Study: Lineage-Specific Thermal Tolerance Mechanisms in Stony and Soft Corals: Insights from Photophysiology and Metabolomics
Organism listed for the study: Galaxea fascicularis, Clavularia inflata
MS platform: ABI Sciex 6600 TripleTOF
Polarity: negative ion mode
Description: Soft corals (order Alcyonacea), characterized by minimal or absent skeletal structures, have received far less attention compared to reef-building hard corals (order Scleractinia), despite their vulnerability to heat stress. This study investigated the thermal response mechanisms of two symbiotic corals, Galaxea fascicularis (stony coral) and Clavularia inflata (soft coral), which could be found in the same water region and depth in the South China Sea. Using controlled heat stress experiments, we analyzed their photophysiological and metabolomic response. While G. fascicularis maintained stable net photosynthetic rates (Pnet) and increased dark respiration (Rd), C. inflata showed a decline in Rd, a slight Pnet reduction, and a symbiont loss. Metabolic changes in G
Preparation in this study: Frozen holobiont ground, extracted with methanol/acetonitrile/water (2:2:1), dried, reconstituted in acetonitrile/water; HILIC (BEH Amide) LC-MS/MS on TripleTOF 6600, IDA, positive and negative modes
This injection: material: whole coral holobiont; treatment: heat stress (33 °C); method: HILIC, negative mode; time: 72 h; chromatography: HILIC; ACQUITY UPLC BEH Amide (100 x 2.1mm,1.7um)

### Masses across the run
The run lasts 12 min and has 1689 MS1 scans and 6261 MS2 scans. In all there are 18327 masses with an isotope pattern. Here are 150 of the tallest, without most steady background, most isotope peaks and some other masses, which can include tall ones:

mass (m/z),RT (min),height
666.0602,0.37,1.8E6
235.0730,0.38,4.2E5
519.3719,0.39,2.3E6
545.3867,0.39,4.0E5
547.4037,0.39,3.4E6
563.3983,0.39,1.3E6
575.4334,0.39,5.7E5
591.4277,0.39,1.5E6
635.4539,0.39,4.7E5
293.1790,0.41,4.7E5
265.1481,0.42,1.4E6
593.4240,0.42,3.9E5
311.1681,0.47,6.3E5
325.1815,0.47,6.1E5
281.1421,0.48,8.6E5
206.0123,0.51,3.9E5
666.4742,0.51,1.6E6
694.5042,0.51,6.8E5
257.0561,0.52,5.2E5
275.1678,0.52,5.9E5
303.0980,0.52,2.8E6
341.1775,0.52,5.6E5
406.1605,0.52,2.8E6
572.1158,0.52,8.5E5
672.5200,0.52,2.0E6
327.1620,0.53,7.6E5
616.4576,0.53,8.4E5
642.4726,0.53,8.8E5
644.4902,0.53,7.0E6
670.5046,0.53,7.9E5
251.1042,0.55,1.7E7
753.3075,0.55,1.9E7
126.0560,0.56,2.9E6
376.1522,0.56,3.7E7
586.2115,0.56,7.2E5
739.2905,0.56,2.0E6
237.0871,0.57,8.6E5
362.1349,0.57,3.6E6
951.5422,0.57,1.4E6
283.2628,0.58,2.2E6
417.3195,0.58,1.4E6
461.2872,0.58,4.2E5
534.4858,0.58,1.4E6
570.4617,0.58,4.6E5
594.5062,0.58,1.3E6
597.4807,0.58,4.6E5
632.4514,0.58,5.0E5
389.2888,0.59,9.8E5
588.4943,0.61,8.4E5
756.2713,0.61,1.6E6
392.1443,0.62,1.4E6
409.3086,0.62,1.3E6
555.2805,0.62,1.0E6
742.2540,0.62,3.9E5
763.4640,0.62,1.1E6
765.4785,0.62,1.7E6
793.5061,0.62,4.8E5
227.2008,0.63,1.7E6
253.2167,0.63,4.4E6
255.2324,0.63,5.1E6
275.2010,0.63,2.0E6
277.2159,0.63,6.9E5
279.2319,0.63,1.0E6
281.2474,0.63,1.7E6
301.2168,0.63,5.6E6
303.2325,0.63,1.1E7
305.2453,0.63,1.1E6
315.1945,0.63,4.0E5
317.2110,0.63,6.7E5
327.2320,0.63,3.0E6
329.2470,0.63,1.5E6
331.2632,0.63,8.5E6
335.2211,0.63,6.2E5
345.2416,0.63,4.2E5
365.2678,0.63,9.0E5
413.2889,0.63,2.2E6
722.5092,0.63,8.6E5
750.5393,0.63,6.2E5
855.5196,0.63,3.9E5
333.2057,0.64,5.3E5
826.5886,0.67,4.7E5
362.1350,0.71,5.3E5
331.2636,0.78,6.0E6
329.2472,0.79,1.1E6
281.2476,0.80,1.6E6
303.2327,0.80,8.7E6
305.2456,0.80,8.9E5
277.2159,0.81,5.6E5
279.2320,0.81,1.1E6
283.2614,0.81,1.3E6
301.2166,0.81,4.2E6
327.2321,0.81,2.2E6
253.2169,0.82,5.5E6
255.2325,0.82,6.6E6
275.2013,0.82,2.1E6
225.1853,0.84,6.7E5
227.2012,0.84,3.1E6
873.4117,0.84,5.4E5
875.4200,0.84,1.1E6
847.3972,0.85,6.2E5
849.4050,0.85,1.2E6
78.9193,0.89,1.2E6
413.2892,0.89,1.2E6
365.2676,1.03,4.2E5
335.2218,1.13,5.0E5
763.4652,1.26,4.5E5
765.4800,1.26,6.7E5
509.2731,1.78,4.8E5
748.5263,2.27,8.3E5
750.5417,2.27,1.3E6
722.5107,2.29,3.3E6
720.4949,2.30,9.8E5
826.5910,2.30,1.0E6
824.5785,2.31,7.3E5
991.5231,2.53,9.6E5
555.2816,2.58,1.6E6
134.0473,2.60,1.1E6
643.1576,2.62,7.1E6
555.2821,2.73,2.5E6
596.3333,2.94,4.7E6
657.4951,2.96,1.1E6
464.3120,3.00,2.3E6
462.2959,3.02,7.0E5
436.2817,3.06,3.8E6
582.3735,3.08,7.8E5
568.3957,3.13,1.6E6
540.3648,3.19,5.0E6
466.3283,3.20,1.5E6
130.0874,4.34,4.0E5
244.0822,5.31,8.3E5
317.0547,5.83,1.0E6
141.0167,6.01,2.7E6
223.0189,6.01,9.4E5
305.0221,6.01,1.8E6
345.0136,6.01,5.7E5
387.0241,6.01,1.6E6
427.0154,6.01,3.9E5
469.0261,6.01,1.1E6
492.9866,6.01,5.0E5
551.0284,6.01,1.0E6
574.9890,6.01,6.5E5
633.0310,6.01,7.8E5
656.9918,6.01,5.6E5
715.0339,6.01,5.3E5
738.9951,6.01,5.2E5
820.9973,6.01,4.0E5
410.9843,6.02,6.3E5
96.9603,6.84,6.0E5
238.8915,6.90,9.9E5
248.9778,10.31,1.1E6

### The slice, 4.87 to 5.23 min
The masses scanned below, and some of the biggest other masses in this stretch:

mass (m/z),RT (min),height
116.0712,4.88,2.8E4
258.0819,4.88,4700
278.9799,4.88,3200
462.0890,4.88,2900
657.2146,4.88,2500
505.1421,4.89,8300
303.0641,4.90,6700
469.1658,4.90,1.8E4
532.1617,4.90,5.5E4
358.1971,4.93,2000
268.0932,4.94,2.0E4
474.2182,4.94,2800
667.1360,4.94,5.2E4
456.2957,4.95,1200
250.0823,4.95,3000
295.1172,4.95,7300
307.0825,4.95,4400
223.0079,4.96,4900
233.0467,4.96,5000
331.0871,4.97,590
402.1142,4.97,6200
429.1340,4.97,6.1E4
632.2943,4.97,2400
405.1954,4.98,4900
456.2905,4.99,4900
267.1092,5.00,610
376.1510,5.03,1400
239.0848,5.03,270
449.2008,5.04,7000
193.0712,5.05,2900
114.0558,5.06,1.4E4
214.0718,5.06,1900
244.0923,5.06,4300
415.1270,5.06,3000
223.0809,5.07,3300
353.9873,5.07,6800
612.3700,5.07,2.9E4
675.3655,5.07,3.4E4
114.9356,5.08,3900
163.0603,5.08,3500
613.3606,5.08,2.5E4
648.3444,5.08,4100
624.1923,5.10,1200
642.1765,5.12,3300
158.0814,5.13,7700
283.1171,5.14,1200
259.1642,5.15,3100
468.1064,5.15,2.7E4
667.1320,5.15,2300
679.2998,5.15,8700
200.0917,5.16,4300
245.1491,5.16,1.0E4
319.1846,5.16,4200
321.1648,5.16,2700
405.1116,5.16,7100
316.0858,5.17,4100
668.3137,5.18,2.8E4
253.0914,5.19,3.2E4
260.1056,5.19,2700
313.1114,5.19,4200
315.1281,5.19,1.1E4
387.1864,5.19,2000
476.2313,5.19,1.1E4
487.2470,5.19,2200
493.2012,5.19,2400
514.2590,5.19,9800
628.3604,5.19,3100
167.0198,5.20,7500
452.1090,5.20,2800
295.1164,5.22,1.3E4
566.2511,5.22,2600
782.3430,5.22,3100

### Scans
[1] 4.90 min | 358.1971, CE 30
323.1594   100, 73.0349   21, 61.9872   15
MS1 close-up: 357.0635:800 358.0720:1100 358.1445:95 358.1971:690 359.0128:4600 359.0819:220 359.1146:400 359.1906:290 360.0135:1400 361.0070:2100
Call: Composition C16H28N3O6-; not identified further. This scan alone may not settle the call. (p = 0.98) The spectrum may be mixed.
Peak assignments: 323.1594 C16H23N2O5- (loss of H2O + NH3)

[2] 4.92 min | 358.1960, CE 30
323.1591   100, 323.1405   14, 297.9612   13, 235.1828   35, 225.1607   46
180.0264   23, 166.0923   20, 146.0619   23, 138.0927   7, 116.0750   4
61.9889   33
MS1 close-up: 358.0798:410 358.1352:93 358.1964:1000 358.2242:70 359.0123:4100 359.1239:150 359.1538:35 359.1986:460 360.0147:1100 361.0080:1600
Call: Losses from the precursor: H2O + NH3 to 323.1591. Small ions: 138.0927 C8H12NO-.

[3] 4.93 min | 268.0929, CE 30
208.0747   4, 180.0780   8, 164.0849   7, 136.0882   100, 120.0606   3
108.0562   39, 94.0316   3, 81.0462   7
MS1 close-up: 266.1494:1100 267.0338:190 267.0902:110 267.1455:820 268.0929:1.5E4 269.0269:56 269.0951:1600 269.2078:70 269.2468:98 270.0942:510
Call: Ranked ion formulas (unconfirmed): C11H14N3O5-, score 0.88. The first would be C11H15N3O5 as [M-H]-. Assuming C11H14N3O5-: assigned ions: 180.0780 C8H10N3O2-, 136.0882 C7H10N3-, 108.0562 C5H6N3-, 81.0462 C4H5N2-.

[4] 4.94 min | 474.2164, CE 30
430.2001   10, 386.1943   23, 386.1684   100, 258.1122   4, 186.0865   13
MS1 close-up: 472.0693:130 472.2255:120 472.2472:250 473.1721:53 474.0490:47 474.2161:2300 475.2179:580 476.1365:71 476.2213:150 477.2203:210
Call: Tentative composition C19H32N5O9-. (p = 0.68).
Peak assignments: 386.1684 C15H24N5O7- (loss of C4H8O2) | 386.1943 C17H28N3O7- (loss of C2H4N2O2)

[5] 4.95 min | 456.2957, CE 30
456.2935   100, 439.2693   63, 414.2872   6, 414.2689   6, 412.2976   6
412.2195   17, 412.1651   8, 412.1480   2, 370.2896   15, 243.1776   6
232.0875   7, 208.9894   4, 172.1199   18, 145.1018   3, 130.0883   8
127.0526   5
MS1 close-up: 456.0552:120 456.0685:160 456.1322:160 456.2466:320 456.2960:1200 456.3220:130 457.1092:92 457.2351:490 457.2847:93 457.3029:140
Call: Tentative composition C20H38N7O5-. This scan alone may not settle the call.

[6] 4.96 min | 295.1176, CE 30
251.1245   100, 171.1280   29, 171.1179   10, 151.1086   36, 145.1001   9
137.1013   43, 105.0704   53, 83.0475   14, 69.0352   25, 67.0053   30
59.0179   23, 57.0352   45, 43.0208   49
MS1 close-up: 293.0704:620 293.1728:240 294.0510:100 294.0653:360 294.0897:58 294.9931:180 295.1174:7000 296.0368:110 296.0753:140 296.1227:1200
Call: Tentative composition C15H19O6-. Some main peaks are unassigned, so the spectrum may be mixed.

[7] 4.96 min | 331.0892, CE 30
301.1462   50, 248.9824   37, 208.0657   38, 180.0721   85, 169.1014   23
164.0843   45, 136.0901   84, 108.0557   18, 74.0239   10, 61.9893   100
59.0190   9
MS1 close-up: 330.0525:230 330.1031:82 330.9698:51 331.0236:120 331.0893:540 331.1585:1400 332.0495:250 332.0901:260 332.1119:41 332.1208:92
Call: Small ions: 108.0557 C5H6N3-, 74.0239 C2H4NO2-. The spectrum may be mixed.

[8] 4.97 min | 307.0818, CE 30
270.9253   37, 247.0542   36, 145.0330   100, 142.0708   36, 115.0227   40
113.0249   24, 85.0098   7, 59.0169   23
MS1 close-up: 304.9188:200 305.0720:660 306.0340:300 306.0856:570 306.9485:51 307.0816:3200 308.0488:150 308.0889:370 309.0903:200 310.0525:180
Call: Tentative composition C15H15O7-. Some main peaks are unassigned, so the spectrum may be mixed.

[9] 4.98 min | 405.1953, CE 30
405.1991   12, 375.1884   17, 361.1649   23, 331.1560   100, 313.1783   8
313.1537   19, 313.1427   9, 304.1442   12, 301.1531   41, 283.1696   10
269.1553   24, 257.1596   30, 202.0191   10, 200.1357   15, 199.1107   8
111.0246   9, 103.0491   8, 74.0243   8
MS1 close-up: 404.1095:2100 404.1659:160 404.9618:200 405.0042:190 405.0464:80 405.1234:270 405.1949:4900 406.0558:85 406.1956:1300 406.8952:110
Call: Small ions: 74.0243 C2H4NO2-.

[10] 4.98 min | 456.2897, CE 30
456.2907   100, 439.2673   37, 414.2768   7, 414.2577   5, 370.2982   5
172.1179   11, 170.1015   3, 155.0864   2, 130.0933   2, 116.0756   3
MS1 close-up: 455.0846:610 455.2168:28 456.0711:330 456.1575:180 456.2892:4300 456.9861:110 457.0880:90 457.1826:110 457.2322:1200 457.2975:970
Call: Tentative composition C20H38N7O5-. This scan alone may not settle the call. (p = 0.77).
Peak assignments: 155.0864 C12H11- | 414.2577 C18H34N6O5-• | 439.2673 C20H35N6O5- (loss of NH3) | 456.2907 precursor

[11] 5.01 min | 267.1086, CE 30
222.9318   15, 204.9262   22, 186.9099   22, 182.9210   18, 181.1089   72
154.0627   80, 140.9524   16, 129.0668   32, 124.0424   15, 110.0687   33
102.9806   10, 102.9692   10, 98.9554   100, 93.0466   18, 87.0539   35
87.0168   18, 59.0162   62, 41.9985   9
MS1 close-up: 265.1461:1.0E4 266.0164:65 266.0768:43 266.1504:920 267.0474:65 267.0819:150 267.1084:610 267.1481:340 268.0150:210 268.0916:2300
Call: Tentative composition C11H15N4O4-.

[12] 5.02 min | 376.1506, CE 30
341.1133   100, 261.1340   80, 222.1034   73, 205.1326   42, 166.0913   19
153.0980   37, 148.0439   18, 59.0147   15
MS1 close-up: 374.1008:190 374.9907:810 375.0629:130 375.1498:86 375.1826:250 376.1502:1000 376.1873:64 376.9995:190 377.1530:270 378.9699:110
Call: Losses from the precursor: H2O + NH3 to 341.1133. Small ions: 59.0147 C2H3O2-. Ranked ion formulas (unconfirmed): C16H27NO7P-, score 0.13.

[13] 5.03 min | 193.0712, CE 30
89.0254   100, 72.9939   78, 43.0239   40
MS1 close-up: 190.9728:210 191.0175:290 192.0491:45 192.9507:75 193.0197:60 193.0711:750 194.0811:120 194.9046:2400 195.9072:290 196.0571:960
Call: Composition C7H13O6-; not identified further. This scan alone may not settle the call.

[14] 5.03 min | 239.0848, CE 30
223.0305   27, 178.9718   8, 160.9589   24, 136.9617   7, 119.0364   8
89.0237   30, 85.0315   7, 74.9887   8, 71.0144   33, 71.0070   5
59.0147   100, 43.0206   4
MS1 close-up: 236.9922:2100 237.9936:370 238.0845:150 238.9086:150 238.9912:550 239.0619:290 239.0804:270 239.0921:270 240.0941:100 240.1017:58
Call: Small ions: 71.0144 C3H3O2-, 59.0147 C2H3O2-.

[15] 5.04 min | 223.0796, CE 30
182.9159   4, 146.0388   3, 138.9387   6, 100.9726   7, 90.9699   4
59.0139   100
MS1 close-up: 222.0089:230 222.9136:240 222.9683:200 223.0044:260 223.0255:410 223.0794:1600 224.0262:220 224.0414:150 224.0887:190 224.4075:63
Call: Small ions: 59.0139 C2H3O2-. Ranked ion formulas (unconfirmed): C12H15O2S-, score 0.17.

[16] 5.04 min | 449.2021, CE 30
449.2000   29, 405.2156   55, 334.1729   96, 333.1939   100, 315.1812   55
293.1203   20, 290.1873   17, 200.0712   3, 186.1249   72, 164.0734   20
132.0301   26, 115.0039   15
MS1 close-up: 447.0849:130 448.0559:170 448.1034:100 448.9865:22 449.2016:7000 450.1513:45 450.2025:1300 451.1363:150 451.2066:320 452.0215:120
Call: C21H29N4O7-; most likely C21H30N4O7 as [M-H]-. No structure assigned. (p = 0.95). Likely class: Polypeptides.
Peak assignments: 115.0039 C4H3O4- | 132.0301 C4H6NO4- | 186.1249 C8H16N3O2- | 290.1873 C16H24N3O2- | 405.2156 C20H29N4O5- (loss of CO2) | 449.2000 precursor

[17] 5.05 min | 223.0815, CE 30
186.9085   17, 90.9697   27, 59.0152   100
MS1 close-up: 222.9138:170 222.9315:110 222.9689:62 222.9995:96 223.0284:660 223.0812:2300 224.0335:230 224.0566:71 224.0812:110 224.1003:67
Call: Tentative composition C8H15O7-. This ion alone may not settle the call.

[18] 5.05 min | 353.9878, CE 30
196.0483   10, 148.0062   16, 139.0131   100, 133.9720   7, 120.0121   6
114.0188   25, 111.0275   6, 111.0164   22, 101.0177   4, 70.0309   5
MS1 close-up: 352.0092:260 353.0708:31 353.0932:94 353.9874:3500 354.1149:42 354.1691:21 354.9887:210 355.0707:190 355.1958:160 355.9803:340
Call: Small ions: 114.0188 C4H4NO3-.

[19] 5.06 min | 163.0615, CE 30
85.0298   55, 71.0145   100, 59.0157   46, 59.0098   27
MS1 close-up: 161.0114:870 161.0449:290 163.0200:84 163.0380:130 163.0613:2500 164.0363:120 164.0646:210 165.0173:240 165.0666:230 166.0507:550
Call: Composition C6H11O5-; not identified further. (p = 1.00).
Peak assignments: 71.0145 C3H3O2- (loss of C3H8O3) | 85.0298 C4H5O2- (loss of C2H6O3)

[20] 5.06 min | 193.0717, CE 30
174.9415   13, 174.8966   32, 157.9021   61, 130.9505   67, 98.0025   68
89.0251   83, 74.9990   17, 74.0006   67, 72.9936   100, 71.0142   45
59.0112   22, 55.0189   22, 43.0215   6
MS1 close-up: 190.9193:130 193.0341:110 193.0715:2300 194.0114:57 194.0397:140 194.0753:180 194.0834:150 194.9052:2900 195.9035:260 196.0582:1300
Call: C7H13O6-; most likely C7H14O6 as [M-H]-. No structure assigned. (p = 0.85).
Structure candidates for C7H14O6 [M-H]-, most likely first: 3-O-Methyl-d-glucose, COC(C(O)C=O)C(O)C(O)CO (0.19) | 2-(hydroxymethyl)-6-methyloxane-2,3,4,5-tetrol, CC1OC(O)(CO)C(O)C(O)C1O (0.11) | 7-deoxy-sedoheptulose, CC(O)C1OC(O)(CO)C(O)C1O (0.07) | 2-(hydroxymethyl)-5-(methoxymethyl)oxolane-2,3,4-triol, COCC1OC(O)(CO)C(O)C1O (0.04) | 2,4,5-trihydroxy-6-methoxyhexanoic acid, COCC(O)C(O)CC(O)C(=O)O (0.04) | not listed (0.55)
Peak assignments: 55.0189 C3H3O- | 71.0142 C3H3O2- | 72.9936 C2HO3- | 89.0251 C3H5O3-

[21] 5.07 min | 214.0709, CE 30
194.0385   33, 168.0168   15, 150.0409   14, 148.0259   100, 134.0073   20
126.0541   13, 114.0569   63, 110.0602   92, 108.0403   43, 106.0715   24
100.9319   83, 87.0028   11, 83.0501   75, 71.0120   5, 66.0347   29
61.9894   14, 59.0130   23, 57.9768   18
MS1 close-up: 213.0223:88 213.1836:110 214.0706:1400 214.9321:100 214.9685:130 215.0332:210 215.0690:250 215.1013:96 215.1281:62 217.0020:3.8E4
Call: Tentative composition C9H12NO5-. This ion alone may not settle the call.

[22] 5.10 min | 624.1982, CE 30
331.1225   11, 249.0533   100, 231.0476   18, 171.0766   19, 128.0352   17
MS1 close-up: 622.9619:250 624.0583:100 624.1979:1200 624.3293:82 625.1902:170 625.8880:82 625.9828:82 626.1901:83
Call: Small ions: 171.0766 C7H11N2O3-, 128.0352 C5H6NO3-.

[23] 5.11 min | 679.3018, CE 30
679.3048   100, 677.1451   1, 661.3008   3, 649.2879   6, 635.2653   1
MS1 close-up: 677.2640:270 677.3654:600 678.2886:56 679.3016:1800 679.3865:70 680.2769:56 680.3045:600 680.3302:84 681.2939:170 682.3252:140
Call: C40H43N2O8-; most likely C40H44N2O8 as [M-H]-. No structure assigned. This scan alone may not settle the call. (p = 0.72).
Structure candidates for C40H44N2O8 [M-H]-, most likely first: O=C1CCC2(O)C3Cc4cc(-c5cc6c7c(c5O)OC5C(=O)CCC8(O)C(C6)N(CC6CC6)CCC758)c(O)c5c4C2(CCN3CC2CC2)C1O5 (0.36) | not listed (0.64)
Peak assignments: 635.2653 C39H39O8- (loss of CH4N2) | 649.2879 C39H41N2O7- (loss of CH2O) | 679.3048 precursor

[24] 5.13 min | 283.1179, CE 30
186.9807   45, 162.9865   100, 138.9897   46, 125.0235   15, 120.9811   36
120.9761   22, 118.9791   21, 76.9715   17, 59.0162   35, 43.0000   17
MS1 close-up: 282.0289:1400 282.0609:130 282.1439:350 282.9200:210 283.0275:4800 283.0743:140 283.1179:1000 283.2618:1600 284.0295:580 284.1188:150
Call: Tentative composition C14H19O6-. This scan alone may not settle the call. Some main peaks are unassigned, so the spectrum may be mixed. The spectrum may be mixed.

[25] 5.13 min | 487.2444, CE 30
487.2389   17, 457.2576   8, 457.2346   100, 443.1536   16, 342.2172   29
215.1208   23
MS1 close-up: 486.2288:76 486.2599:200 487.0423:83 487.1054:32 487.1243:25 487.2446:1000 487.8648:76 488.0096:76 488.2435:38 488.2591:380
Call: Losses from the precursor: CH2O to 457.2346. Ranked ion formulas (unconfirmed): C24H40O8P-, score 0.62. The first would be C24H41O8P as [M-H]-.

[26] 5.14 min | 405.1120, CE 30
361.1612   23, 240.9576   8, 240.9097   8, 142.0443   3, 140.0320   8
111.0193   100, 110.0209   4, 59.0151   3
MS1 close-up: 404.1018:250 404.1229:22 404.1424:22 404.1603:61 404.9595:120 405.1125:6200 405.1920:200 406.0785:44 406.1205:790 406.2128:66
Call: Small ions: 111.0193 C4H3N2O2-. Ranked ion formulas (unconfirmed): C15H21N2O11-, score 0.08.

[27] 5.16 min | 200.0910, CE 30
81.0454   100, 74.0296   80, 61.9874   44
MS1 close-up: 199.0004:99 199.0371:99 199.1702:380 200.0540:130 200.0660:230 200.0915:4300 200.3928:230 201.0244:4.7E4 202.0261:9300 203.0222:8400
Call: Tentative composition C9H14NO4-. This scan alone may not settle the call. Some main peaks are unassigned, so the spectrum may be mixed.

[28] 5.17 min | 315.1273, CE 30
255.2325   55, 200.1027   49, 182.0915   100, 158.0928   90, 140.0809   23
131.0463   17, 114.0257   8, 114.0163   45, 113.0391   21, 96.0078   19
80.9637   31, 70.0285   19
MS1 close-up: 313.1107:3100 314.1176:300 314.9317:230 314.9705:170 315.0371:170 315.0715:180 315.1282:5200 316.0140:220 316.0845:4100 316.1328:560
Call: Tentative composition C12H19N4O6-. (p = 0.69).
Peak assignments: 113.0391 C9H5- | 131.0463 C4H7N2O3- | 158.0928 C6H12N3O2- | 200.1027 C8H14N3O3-

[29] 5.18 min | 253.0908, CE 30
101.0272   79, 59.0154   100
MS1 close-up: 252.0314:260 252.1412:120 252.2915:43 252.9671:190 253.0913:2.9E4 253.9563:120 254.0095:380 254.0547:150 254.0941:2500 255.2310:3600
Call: Composition C9H17O8-; not identified further. This scan alone may not settle the call. Some main peaks are unassigned, so the spectrum may be mixed.

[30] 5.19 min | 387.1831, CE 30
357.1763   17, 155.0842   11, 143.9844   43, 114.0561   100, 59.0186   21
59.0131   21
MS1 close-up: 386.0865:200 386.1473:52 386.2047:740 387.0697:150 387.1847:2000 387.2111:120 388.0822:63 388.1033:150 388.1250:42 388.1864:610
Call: Small ions: 114.0561 C5H8NO2-, 59.0131 C2H3O2-. Ranked ion formulas (unconfirmed): C21H28N2O3P-, score 0.17.

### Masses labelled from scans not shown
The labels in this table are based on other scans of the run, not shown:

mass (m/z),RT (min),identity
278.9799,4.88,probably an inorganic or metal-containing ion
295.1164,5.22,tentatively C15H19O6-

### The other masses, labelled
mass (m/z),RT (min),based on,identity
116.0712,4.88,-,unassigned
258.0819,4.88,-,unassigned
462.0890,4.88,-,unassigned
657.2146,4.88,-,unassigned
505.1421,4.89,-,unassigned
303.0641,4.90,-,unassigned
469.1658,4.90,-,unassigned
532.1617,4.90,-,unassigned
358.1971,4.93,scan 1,probably C16H28N3O6- (the spectrum may be mixed)
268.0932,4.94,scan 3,unassigned
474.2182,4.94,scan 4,tentatively C19H32N5O9-
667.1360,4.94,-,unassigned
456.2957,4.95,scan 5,tentatively C20H38N7O5-
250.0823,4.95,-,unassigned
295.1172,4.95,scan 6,tentatively C15H19O6- (the spectrum may be mixed)
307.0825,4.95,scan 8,tentatively C15H15O7- (the spectrum may be mixed)
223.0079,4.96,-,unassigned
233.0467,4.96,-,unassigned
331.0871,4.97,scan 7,unassigned
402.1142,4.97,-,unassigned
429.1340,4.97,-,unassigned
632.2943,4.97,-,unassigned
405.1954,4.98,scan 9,unassigned
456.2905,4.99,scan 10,tentatively C20H38N7O5-
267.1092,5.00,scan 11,tentatively C11H15N4O4-
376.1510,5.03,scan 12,unassigned
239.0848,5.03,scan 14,unassigned
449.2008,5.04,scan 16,probably C21H30N4O7 [M-H]-
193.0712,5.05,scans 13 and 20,probably C7H14O6 [M-H]-
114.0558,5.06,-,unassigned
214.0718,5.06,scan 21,tentatively C9H12NO5-
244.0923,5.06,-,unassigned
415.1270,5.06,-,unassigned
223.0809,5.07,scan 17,tentatively C8H15O7-
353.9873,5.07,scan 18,unassigned
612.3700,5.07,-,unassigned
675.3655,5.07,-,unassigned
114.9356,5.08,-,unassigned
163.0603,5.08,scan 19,C6H11O5-
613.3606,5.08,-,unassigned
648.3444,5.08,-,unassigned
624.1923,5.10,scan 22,unassigned
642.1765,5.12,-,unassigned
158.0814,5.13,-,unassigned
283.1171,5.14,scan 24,tentatively C14H19O6- (the spectrum may be mixed)
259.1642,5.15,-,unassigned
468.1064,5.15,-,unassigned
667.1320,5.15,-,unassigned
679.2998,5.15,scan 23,probably C40H44N2O8 [M-H]-
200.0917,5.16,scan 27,tentatively C9H14NO4- (the spectrum may be mixed)
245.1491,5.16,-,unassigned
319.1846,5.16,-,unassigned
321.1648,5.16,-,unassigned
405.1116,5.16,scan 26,unassigned
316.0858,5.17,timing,probably [M+NO3]- of the molecule that gives 253.0914 (C9H18O8)
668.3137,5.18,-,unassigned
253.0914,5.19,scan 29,"probably C9H17O8- (the spectrum may be mixed), which with 313.1114 and 316.0858 fits [M-H]- of C9H18O8"
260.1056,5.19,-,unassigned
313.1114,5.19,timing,probably [M+CH3COO]- of the molecule that gives 253.0914 (C9H18O8)
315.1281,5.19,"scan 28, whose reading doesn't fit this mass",unassigned
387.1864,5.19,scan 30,unassigned
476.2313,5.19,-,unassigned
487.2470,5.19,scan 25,unassigned
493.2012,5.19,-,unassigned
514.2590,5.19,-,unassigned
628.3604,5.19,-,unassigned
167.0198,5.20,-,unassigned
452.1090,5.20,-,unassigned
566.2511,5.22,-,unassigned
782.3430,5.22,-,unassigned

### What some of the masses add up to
- At 5.19 min, 3 masses probably come from one molecule, C9H18O8: 253.0914 [M-H]-, 313.1114 [M+CH3COO]- and 316.0858 [M+NO3]-.